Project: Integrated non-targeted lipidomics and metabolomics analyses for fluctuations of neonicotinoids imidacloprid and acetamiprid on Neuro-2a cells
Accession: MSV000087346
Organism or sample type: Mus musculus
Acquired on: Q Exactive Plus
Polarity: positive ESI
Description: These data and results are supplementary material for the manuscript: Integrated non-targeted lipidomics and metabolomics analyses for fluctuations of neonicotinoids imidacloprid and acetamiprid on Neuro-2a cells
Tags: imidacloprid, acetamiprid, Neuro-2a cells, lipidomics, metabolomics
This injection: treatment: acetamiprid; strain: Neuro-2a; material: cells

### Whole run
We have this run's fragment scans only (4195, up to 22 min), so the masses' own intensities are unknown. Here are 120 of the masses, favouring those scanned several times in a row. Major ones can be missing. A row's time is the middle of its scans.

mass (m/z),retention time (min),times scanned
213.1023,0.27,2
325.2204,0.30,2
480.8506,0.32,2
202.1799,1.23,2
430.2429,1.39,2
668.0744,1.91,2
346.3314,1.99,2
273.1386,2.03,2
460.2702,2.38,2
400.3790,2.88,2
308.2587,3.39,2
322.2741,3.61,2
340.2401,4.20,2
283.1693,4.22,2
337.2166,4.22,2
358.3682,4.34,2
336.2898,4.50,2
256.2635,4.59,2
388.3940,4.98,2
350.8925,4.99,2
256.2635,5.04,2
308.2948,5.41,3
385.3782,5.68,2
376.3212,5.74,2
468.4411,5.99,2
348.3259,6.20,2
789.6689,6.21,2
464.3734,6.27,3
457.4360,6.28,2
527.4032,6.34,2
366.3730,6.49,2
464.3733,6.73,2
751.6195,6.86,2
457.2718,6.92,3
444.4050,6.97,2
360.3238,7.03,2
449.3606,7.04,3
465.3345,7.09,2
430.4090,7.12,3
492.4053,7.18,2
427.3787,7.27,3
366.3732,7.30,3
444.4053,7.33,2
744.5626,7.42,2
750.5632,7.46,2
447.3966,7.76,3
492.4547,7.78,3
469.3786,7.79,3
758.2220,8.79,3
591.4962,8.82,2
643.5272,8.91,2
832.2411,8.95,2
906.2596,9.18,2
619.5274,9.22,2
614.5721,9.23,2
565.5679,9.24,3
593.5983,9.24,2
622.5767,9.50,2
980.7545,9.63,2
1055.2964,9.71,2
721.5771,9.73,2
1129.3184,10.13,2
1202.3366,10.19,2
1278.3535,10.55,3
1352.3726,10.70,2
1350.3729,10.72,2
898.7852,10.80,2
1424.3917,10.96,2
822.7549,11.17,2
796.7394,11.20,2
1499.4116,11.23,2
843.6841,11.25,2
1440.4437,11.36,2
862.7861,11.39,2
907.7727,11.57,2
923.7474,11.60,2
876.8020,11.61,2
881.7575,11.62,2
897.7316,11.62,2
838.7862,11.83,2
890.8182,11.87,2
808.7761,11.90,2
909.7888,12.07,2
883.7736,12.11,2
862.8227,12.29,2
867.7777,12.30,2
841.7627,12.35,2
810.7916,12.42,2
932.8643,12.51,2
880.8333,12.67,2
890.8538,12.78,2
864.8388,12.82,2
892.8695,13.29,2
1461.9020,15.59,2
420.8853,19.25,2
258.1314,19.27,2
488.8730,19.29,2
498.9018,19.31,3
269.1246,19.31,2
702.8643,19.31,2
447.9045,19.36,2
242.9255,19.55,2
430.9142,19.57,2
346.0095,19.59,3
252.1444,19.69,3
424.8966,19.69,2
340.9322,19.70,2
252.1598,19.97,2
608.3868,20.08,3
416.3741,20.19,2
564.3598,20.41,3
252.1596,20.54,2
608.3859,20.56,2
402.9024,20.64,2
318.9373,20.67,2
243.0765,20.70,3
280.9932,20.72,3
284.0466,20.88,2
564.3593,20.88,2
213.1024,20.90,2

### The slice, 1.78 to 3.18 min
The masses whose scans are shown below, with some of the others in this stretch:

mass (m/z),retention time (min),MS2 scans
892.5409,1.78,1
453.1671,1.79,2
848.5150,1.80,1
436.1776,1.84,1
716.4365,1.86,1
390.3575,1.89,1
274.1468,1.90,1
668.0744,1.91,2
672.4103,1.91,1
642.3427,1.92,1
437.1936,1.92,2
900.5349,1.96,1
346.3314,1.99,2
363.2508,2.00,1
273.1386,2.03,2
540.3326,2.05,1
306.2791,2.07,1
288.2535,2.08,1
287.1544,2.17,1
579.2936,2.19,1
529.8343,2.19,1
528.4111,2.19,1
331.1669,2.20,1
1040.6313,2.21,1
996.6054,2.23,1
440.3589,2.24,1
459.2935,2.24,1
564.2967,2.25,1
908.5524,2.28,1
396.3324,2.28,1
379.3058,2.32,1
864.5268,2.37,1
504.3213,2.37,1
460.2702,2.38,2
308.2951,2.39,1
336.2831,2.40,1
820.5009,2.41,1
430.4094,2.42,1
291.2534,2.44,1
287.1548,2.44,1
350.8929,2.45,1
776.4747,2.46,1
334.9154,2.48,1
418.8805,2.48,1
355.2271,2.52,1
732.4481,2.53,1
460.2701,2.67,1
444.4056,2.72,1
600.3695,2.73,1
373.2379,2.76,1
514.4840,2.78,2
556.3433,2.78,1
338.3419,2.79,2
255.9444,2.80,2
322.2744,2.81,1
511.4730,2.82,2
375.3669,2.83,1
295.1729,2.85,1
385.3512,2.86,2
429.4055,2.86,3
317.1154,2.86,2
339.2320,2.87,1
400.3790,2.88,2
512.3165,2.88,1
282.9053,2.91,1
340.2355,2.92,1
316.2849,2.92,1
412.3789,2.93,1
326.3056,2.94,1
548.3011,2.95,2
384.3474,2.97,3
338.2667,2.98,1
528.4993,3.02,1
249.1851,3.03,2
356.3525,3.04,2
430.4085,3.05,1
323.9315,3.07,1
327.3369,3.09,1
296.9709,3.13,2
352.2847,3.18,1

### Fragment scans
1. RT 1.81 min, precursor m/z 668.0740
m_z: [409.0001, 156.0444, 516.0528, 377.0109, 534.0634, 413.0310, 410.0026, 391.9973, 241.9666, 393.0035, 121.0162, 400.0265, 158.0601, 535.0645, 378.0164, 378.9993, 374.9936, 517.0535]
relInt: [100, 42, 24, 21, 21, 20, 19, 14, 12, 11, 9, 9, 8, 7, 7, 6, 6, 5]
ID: Low-mass fragments fit 158.0601 C10H8NO+. No formula scored well. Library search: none.

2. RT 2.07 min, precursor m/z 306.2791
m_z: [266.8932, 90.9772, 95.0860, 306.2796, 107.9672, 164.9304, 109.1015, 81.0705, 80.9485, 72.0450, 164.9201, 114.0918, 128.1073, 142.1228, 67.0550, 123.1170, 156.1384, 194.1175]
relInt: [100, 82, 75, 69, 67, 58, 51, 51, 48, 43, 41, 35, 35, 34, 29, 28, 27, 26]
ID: Best ion formula, uncertain: C20H36NO+. (p = 0.55).
Annotated peaks:
  m/z 67.0550 C5H7+
  m/z 72.0450 C3H6NO+
  m/z 81.0705 C6H9+
  m/z 95.0860 C7H11+
  m/z 109.1015 C8H13+ (loss of C12H23NO)
  m/z 114.0918 C6H12NO+ (loss of C14H24)
  m/z 128.1073 C7H14NO+ (loss of C13H22)
  m/z 142.1228 C8H16NO+ (loss of C12H20)
  m/z 156.1384 C9H18NO+ (loss of C11H18)
  m/z 306.2796 C20H36NO+ precursor

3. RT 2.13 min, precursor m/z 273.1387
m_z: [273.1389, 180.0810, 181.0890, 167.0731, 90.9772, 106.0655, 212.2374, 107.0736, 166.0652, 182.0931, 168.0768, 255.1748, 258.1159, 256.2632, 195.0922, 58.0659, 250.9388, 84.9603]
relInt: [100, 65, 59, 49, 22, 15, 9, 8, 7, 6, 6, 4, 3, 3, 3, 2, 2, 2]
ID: Best ion formula, uncertain: C19H17N2+. (p = 0.66).
Annotated peaks:
  m/z 106.0655 C7H8N+ (loss of C12H9N)
  m/z 107.0736 C7H9N+•
  m/z 166.0652 C12H8N+ (loss of C7H9N)
  m/z 167.0731 C12H9N+•
  m/z 180.0810 C13H10N+ (loss of C6H7N)
  m/z 181.0890 C13H11N+•
  m/z 273.1389 C19H17N2+ precursor
Structure candidates for C19H16N2 [M+H]+, most likely first:
  N-methyl-N-phenylcarbazol-9-amine, CN(c1ccccc1)n1c2ccccc2c2ccccc21 (0.44)
  none of these (0.56)

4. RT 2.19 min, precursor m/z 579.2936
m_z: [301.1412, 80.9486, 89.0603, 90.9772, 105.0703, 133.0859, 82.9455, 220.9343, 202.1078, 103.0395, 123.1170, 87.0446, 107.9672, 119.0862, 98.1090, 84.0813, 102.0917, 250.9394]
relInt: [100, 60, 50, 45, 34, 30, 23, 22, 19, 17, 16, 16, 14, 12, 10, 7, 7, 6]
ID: Best ion formula, uncertain: C32H44NaO8+. This scan alone may not settle the call. (p = 0.71).
Annotated peaks:
  m/z 87.0446 C4H7O2+
  m/z 103.0395 C4H7O3+
  m/z 105.0703 C8H9+
  m/z 119.0862 C9H11+
  m/z 301.1412 C16H22NaO4+

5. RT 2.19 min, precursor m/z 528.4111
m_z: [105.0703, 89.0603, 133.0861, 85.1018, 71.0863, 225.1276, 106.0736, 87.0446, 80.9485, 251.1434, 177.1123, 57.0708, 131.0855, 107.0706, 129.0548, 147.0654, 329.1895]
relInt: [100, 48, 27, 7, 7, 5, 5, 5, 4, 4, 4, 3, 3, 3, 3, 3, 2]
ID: C26H58NO9+; most likely C26H54O9 as [M+NH4]+. No structure assigned. (p = 0.89). Class: Organooxygen compounds.
Annotated peaks:
  m/z 71.0863 C5H11+
  m/z 85.1018 C6H13+
  m/z 87.0446 C4H7O2+
  m/z 89.0603 C4H9O2+
  m/z 105.0703 C8H9+
  m/z 133.0861 C6H13O3+
  m/z 225.1276 C16H17O+
Structure candidates for C26H54O9 [M+NH4]+, most likely first:
  CCCCCCCCCCOCCOCCOCCOCCOCCOCCOCCOCCO (0.50)
  CC(C)CCCCCCCOCCOCCOCCOCCOCCOCCOCCOCCO (0.04)
  none of these (0.46)

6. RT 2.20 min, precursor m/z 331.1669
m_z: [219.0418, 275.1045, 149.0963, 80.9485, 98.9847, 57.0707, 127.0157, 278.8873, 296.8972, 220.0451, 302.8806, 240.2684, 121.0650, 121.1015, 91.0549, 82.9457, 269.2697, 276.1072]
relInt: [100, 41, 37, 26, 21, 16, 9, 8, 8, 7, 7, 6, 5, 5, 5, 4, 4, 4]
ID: C16H28O5P+; most likely C16H27O5P as [M+H]+. No structure assigned. (p = 0.92). Class: Organic phosphoric acids and derivatives. This scan alone may not settle the call.
Annotated peaks:
  m/z 57.0707 C4H9+
  m/z 91.0549 C7H7+
  m/z 98.9847 H4O4P+
  m/z 121.0650 C8H9O+
  m/z 121.1015 C9H13+
  m/z 127.0157 C2H8O4P+
  m/z 149.0963 C10H13O+ (loss of C6H15O4P)
  m/z 219.0418 C8H12O5P+ (loss of C8H16)
  m/z 275.1045 C12H20O5P+ (loss of C4H8)
Structure candidates for C16H27O5P [M+H]+, most likely first:
  (3,5-ditert-butyl-4-hydroxyphenyl) dimethyl phosphate, COP(=O)(OC)Oc1cc(C(C)(C)C)c(O)c(C(C)(C)C)c1 (0.45)
  none of these (0.55)

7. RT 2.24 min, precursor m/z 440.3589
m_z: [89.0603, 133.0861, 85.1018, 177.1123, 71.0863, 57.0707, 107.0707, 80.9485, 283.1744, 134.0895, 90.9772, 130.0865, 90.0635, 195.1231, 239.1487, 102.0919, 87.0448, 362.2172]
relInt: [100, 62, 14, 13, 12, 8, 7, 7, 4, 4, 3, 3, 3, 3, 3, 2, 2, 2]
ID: [M+NH4]+ of C22H46O7; a weak lead is CCCCCCCCCCOCCOCCOCCOCCOCCOCCO or something close to it. (p = 0.62).
Annotated peaks:
  m/z 57.0707 C4H9+
  m/z 71.0863 C5H11+
  m/z 85.1018 C6H13+
  m/z 89.0603 C4H9O2+
  m/z 107.0707 C4H11O3+
  m/z 133.0861 C6H13O3+
  m/z 177.1123 C8H17O4+

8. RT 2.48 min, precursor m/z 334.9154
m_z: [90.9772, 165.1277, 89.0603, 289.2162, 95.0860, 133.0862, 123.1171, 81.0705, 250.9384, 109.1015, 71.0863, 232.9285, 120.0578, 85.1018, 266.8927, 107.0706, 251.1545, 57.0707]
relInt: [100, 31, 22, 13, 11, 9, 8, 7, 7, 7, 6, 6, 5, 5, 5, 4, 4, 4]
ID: Low-mass fragments fit 133.0862 C6H13O3+, 109.1015 C8H13+, 95.0860 C7H11+, 89.0603 C4H9O2+, 81.0705 C6H9+. Commonly read as 89.0603 (polyethylene glycol unit), though other structures fit. No formula scored well. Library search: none.

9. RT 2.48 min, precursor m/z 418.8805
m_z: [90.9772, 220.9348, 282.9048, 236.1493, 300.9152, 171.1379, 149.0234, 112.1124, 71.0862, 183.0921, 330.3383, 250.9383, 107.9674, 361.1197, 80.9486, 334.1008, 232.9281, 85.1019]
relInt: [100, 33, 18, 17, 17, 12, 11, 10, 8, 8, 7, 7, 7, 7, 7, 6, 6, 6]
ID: Likely inorganic or metal-containing ion. (p = 0.80)

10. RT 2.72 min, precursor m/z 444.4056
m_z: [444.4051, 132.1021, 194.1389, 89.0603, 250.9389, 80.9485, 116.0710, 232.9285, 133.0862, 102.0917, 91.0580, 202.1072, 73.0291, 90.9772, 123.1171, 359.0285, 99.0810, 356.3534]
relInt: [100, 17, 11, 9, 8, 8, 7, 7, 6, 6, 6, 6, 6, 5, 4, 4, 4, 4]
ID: Best ion formula, uncertain: C26H54NO4+. (p = 0.69).
Annotated peaks:
  m/z 73.0291 C3H5O2+
  m/z 99.0810 C6H11O+
  m/z 102.0917 C5H12NO+
  m/z 116.0710 C5H10NO2+
  m/z 132.1021 C6H14NO2+
  m/z 194.1389 C8H20NO4+
  m/z 356.3534 C22H46NO2+ (loss of C4H8O2)
  m/z 444.4051 C26H54NO4+ precursor
Structure candidates for C26H54NO4 [M]+, most likely first:
  CCCCCCCCC=CCCCCCCCC[N+](CCO)(CCO)CCOCCO (in silico) (0.15)
  none of these (0.85)

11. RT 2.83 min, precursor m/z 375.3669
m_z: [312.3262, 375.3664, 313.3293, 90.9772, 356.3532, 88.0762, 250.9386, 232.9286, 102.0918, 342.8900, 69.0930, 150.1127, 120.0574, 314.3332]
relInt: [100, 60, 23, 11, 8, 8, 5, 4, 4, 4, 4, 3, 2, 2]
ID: [M+H]+ of C22H47NO3; a weak lead is 2-[hexadecyl-[2-(2-hydroxyethoxy)ethyl]amino]ethanol, CCCCCCCCCCCCCCCCN(CCO)CCOCCO or something close to it. What was isolated is the M+1 isotope of that ion. (p = 0.59)

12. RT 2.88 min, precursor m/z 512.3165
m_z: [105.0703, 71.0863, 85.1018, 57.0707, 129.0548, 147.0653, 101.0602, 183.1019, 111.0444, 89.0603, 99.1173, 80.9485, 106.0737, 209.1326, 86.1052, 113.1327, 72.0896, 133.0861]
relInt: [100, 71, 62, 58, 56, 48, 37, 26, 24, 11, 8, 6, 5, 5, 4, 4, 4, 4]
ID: Low-mass fragments fit 129.0548 C6H9O3+, 111.0444 C6H7O2+, 105.0703 C8H9+, 101.0602 C5H9O2+, 99.1173 C7H15+, 89.0603 C4H9O2+, 85.1018 C6H13+, 71.0863 C5H11+. No formula scored well. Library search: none.

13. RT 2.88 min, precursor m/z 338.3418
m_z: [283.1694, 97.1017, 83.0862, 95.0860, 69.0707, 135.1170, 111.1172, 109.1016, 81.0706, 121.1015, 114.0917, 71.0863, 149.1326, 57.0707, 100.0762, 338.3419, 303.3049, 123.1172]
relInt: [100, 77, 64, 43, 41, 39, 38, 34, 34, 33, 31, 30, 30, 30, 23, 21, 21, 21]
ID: Ion formula C22H44NO+; adduct and structure open. (p = 0.99). Class: Fatty Acyls.
Annotated peaks:
  m/z 57.0707 C4H9+
  m/z 69.0707 C5H9+
  m/z 71.0863 C5H11+
  m/z 81.0706 C6H9+
  m/z 83.0862 C6H11+
  m/z 95.0860 C7H11+
  m/z 97.1017 C7H13+
  m/z 100.0762 C5H10NO+
  m/z 109.1016 C8H13+
  m/z 111.1172 C8H15+
  m/z 114.0917 C6H12NO+
  m/z 121.1015 C9H13+
  m/z 135.1170 C10H15+
  m/z 149.1326 C11H17+
  m/z 303.3049 C22H39+ (loss of H2O + NH3)
  m/z 338.3419 C22H44NO+ precursor

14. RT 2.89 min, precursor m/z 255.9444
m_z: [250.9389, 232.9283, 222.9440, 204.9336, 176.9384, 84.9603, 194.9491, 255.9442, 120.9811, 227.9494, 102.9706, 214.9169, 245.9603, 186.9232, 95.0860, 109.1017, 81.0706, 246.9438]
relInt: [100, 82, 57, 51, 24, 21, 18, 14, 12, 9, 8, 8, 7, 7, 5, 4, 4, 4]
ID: Likely inorganic or metal-containing ion. (p = 0.80)

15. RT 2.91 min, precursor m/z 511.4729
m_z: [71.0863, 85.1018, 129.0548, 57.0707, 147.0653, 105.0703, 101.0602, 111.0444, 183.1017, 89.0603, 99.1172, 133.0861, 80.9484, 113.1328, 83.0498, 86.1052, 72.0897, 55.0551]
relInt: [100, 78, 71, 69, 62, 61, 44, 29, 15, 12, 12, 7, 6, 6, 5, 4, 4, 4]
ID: Ion formula C32H63O4+; adduct and structure open. (p = 0.94). Class: Fatty Acyls. This scan alone may not settle the call.
Annotated peaks:
  m/z 57.0707 C4H9+
  m/z 71.0863 C5H11+
  m/z 83.0498 C5H7O+
  m/z 85.1018 C6H13+
  m/z 99.1172 C7H15+
  m/z 101.0602 C5H9O2+
  m/z 105.0703 C8H9+
  m/z 111.0444 C6H7O2+
  m/z 113.1328 C8H17+
  m/z 129.0548 C6H9O3+
  m/z 147.0653 C6H11O4+
  m/z 183.1017 C10H15O3+

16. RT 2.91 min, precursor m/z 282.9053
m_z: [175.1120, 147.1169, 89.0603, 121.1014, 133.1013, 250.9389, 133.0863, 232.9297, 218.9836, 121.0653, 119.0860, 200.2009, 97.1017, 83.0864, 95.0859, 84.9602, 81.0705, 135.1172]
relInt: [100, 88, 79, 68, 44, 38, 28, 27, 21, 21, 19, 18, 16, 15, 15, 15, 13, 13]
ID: Low-mass fragments fit 81.0705 C6H9+. No formula scored well. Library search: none.

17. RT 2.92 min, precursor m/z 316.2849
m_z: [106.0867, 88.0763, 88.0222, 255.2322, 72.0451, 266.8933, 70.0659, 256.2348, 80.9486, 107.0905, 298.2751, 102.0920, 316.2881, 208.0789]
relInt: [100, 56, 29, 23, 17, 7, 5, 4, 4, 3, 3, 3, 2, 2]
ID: Likely N,N-bis(2-hydroxyethyl)tetradecanamide, CCCCCCCCCCCCCC(=O)N(CCO)CCO or a close isomer (C18H37NO3, [M+H]+). (p = 0.71).
Annotated peaks:
  m/z 70.0659 C4H8N+
  m/z 72.0451 C3H6NO+
  m/z 88.0763 C4H10NO+
  m/z 106.0867 C4H12NO2+
  m/z 255.2322 C16H31O2+ (loss of C2H7NO)
  m/z 316.2881 C18H38NO3+ precursor

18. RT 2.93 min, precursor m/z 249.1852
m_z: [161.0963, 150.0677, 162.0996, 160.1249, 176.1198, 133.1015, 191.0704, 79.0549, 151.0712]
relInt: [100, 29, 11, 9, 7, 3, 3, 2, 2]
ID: C16H25O2+; most likely C16H24O2 as [M+H]+. No structure assigned. (p = 0.86).
Annotated peaks:
  m/z 150.0677 C9H10O2+•
  m/z 161.0963 C11H13O+ (loss of C5H12O)

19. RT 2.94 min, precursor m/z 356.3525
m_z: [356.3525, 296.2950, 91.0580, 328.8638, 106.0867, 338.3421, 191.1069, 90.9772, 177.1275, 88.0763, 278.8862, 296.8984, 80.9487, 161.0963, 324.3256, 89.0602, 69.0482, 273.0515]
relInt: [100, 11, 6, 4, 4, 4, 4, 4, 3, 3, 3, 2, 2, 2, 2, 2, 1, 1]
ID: Best ion formula, uncertain: C22H46NO2+.

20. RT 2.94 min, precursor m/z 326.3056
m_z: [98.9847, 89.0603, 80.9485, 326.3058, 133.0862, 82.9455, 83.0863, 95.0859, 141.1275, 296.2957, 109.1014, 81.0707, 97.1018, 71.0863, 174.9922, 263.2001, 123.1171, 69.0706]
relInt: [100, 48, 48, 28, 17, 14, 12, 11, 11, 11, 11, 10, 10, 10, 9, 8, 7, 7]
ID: C20H40NO2+; most likely C20H36O2 as [M+NH4]+. No structure assigned. Much of the strong signal is not assigned to this ion.

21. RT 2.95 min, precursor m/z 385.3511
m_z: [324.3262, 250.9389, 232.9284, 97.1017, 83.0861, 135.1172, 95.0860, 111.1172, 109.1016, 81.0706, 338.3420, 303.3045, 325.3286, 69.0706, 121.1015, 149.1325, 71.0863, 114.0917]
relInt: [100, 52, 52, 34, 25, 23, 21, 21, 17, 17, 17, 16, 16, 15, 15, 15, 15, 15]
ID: Ion formula C23H46NO3+; adduct and structure open. What was isolated is the M+1 isotope of that ion. (p = 0.93)

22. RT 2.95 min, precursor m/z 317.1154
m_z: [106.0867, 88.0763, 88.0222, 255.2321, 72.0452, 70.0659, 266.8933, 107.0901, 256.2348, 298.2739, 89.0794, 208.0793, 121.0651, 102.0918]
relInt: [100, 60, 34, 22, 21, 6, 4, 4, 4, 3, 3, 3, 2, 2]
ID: Best ion formula, uncertain: C13H21N2O5S+. This spectrum alone may not be enough to confirm it. (p = 0.55).
Annotated peaks:
  m/z 70.0659 C4H8N+
  m/z 72.0452 C3H6NO+
  m/z 88.0222 C3H6NS+
  m/z 88.0763 C4H10NO+
  m/z 106.0867 C4H12NO2+

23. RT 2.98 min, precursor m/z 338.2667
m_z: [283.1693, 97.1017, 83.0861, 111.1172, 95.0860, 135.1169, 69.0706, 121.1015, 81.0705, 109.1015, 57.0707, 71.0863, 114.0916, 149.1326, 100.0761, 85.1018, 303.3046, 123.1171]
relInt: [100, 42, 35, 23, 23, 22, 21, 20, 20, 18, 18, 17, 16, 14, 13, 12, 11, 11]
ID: Elutes with scan 17, and together they fit one molecule, C18H37NO3, as [M+H]+ there and [M+Na]+ here. So this ion is probably C18H37NNaO3+.
Annotated peaks:
  m/z 57.0707 C4H9+
  m/z 69.0706 C5H9+
  m/z 71.0863 C5H11+
  m/z 81.0705 C6H9+
  m/z 83.0861 C6H11+
  m/z 85.1018 C6H13+
  m/z 95.0860 C7H11+
  m/z 97.1017 C7H13+
  m/z 100.0761 C5H10NO+
  m/z 109.1015 C8H13+
  m/z 111.1172 C8H15+
  m/z 114.0916 C6H12NO+
  m/z 121.1015 C9H13+
  m/z 135.1169 C10H15+
  m/z 149.1326 C11H17+

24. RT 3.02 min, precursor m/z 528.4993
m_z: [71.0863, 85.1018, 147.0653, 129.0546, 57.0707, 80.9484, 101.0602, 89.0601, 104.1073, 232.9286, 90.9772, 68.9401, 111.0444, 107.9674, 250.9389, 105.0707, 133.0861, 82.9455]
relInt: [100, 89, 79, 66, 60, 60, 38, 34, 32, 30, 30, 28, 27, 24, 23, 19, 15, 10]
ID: Best ion formula, uncertain: C32H66NO4+. Another ion of the same compound would help confirm this. (p = 0.67).
Annotated peaks:
  m/z 57.0707 C4H9+
  m/z 71.0863 C5H11+
  m/z 85.1018 C6H13+
  m/z 101.0602 C5H9O2+
  m/z 105.0707 C8H9+
  m/z 111.0444 C6H7O2+
  m/z 129.0546 C6H9O3+
  m/z 147.0653 C6H11O4+

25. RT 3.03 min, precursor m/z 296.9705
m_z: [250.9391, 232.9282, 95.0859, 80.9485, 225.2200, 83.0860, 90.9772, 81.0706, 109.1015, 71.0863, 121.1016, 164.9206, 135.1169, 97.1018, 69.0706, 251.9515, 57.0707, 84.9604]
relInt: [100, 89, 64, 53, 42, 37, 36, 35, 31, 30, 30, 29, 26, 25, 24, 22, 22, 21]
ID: Low-mass fragments fit 95.0859 C7H11+, 83.0860 C6H11+, 81.0706 C6H9+, 71.0863 C5H11+, 69.0706 C5H9+. No formula scored well. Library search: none.

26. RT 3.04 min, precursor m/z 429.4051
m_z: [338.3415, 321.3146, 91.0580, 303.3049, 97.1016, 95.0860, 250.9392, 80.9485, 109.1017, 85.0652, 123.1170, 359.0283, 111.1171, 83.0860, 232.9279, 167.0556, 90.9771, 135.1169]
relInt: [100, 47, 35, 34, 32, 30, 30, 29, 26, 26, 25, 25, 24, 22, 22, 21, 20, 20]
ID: Best ion formula, uncertain: C25H53N2O3+. (p = 0.78).
Annotated peaks:
  m/z 83.0860 C6H11+
  m/z 85.0652 C5H9O+
  m/z 95.0860 C7H11+
  m/z 97.1016 C7H13+
  m/z 109.1017 C8H13+
  m/z 111.1171 C8H15+
  m/z 135.1169 C10H15+
  m/z 303.3049 C22H39+

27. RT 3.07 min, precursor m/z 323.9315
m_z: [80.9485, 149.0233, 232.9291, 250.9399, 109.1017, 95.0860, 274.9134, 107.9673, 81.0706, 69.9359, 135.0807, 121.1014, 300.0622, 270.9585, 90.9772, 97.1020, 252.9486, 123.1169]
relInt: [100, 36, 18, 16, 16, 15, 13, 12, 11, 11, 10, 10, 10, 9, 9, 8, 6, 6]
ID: Likely inorganic or metal-containing ion. This scan alone may not settle the call. (p = 0.78)

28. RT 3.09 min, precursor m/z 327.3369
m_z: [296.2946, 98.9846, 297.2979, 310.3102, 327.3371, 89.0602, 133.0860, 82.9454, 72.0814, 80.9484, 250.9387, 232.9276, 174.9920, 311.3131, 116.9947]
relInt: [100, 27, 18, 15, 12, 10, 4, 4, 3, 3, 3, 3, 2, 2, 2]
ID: C20H43N2O+; most likely C20H42N2O as [M+H]+. No structure assigned. (p = 0.99).
Annotated peaks:
  m/z 296.2946 C19H38NO+ (loss of CH5N)
  m/z 327.3371 C20H43N2O+ precursor
Structure candidates for C20H42N2O [M+H]+, most likely first:
  N-[3-(methylamino)propyl]hexadecanamide, CCCCCCCCCCCCCCCC(=O)NCCCNC (0.24)
  CCCCCCCCCCCCCCCC(=O)N(C)CCCN (in silico) (0.03)
  none of these (0.73)

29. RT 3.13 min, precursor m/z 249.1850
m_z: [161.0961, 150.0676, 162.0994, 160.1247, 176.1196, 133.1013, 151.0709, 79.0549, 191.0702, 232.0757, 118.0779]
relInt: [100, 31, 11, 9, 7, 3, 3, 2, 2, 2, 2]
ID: Ion formula C16H25O2+; adduct and structure open. (p = 0.96).
Annotated peaks:
  m/z 150.0676 C9H10O2+•
  m/z 161.0961 C11H13O+ (loss of C5H12O)

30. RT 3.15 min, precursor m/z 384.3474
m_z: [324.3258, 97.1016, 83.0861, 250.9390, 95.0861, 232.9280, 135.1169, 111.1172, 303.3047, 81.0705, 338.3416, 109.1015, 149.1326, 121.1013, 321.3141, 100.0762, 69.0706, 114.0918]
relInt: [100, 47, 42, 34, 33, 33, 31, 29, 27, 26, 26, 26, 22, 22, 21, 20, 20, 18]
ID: Ion formula C23H46NO3+; adduct and structure open. (p = 0.99).
Annotated peaks:
  m/z 69.0706 C5H9+
  m/z 81.0705 C6H9+
  m/z 83.0861 C6H11+
  m/z 95.0861 C7H11+
  m/z 97.1016 C7H13+
  m/z 100.0762 C5H10NO+
  m/z 109.1015 C8H13+
  m/z 111.1172 C8H15+
  m/z 114.0918 C6H12NO+
  m/z 121.1013 C9H13+
  m/z 135.1169 C10H15+
  m/z 149.1326 C11H17+
  m/z 303.3047 C22H39+
  m/z 338.3416 C22H44NO+ (loss of CH2O2)

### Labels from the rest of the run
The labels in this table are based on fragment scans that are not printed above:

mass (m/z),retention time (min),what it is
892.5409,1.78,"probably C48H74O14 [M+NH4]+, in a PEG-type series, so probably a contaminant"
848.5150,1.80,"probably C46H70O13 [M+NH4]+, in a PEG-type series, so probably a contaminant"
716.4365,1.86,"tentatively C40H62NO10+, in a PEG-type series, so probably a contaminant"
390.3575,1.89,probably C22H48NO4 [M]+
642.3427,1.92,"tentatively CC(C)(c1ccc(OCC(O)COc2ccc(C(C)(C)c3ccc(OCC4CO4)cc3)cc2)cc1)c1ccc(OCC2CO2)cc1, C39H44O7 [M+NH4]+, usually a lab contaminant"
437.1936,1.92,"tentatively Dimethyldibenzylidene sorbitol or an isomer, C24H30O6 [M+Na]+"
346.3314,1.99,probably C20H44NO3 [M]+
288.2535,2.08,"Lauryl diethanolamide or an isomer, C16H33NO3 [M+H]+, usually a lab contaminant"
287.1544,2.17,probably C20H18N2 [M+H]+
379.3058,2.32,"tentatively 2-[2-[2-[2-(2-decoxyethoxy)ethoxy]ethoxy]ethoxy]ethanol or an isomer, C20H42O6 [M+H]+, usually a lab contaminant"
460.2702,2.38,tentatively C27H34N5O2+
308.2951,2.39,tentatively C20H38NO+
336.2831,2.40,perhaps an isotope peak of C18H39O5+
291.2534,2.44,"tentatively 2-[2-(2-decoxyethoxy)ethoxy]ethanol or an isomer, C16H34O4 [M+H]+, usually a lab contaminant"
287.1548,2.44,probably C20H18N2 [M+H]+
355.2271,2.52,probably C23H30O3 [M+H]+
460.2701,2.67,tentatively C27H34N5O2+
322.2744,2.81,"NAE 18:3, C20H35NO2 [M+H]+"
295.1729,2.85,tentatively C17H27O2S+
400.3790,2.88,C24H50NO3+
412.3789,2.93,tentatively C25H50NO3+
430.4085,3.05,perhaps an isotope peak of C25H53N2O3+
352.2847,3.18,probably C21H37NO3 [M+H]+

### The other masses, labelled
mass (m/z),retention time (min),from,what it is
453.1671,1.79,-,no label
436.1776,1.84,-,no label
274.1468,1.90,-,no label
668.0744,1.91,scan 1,no label
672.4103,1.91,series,"probably a PEG-type polymer or detergent, one of a series 44.026 Da apart in neutral mass"
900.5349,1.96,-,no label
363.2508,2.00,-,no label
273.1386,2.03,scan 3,tentatively C19H17N2+
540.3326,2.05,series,"probably a PEG-type polymer or detergent, one of a series 44.026 Da apart in neutral mass"
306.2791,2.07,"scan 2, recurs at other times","tentatively C20H36NO+ (perhaps background, or a peak's tail)"
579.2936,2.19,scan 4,tentatively C32H44NaO8+
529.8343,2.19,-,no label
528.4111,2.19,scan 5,"probably C26H54O9 [M+NH4]+, in a PEG-type series, so probably a contaminant"
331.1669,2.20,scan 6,probably C16H27O5P [M+H]+
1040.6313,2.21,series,"probably a PEG-type polymer or detergent, one of a series 44.026 Da apart in neutral mass"
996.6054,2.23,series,"probably a PEG-type polymer or detergent, one of a series 44.026 Da apart in neutral mass"
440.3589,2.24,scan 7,"tentatively CCCCCCCCCCOCCOCCOCCOCCOCCOCCO or an isomer, C22H46O7 [M+NH4]+, usually a lab contaminant"
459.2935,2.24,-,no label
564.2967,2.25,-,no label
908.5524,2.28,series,"probably a PEG-type polymer or detergent, one of a series 44.026 Da apart in neutral mass"
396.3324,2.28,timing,"probably [M+NH4]+ of the molecule that gives 379.3058 (C20H42O6), usually a lab contaminant"
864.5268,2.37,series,"probably a PEG-type polymer or detergent, one of a series 44.026 Da apart in neutral mass"
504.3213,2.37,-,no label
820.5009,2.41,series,"probably a PEG-type polymer or detergent, one of a series 44.026 Da apart in neutral mass"
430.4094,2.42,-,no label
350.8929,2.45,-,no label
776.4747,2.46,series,"probably a PEG-type polymer or detergent, one of a series 44.026 Da apart in neutral mass"
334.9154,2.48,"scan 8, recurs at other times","no label (perhaps background, or a peak's tail)"
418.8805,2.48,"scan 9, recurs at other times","probably an inorganic or metal-containing ion (perhaps background, or a peak's tail)"
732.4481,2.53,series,"probably a PEG-type polymer or detergent, one of a series 44.026 Da apart in neutral mass"
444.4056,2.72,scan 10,tentatively C26H54NO4+
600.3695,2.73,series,"probably a PEG-type polymer or detergent, one of a series 44.026 Da apart in neutral mass"
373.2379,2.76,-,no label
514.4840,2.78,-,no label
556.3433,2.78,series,"probably a PEG-type polymer or detergent, one of a series 44.026 Da apart in neutral mass"
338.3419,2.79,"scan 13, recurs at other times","C22H44NO+ (perhaps background, or a peak's tail)"
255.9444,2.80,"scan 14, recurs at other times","probably an inorganic or metal-containing ion (perhaps background, or a peak's tail)"
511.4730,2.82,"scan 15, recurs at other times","probably C32H63O4+ (perhaps background, or a peak's tail)"
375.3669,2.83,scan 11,perhaps an isotope peak of C22H48NO3+
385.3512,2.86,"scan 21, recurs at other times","perhaps an isotope peak of C23H46NO3+ (perhaps background, or a peak's tail)"
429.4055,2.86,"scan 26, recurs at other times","tentatively C25H53N2O3+ (perhaps background, or a peak's tail)"
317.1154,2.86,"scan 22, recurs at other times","tentatively C13H21N2O5S+ (perhaps background, or a peak's tail)"
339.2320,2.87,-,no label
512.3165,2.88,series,"probably a PEG-type polymer or detergent, one of a series 44.026 Da apart in neutral mass"
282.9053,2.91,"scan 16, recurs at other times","no label (perhaps background, or a peak's tail)"
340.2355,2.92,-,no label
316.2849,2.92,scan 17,"likely N,N-bis(2-hydroxyethyl)tetradecanamide or an isomer, C18H37NO3 [M+H]+, usually a lab contaminant"
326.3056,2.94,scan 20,probably C20H36O2 [M+NH4]+ (the spectrum may be mixed)
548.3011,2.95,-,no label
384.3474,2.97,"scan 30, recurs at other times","C23H46NO3+ (perhaps background, or a peak's tail)"
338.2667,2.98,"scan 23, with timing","probably [M+Na]+ of the molecule that gives 316.2849 (likely N,N-bis(2-hydroxyethyl)tetradecanamide or an isomer), usually a lab contaminant"
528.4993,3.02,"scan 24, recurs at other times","tentatively C32H66NO4+ (perhaps background, or a peak's tail)"
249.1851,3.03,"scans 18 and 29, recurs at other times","probably C16H24O2 [M+H]+ (perhaps background, or a peak's tail)"
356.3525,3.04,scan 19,tentatively C22H46NO2+
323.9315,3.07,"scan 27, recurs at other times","probably an inorganic or metal-containing ion (perhaps background, or a peak's tail)"
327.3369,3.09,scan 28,probably C20H42N2O [M+H]+
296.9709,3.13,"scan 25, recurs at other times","no label (perhaps background, or a peak's tail)"

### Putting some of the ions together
- At 2.32 min, 2 masses probably come from one molecule, tentatively 2-[2-[2-[2-(2-decoxyethoxy)ethoxy]ethoxy]ethoxy]ethanol or an isomer (C20H42O6), usually a lab contaminant: 379.3058 [M+H]+ and 396.3324 [M+NH4]+.
- At 2.92 min, 2 masses probably come from one molecule, likely N,N-bis(2-hydroxyethyl)tetradecanamide or an isomer (C18H37NO3), usually a lab contaminant: 316.2849 [M+H]+ and 338.2667 [M+Na]+.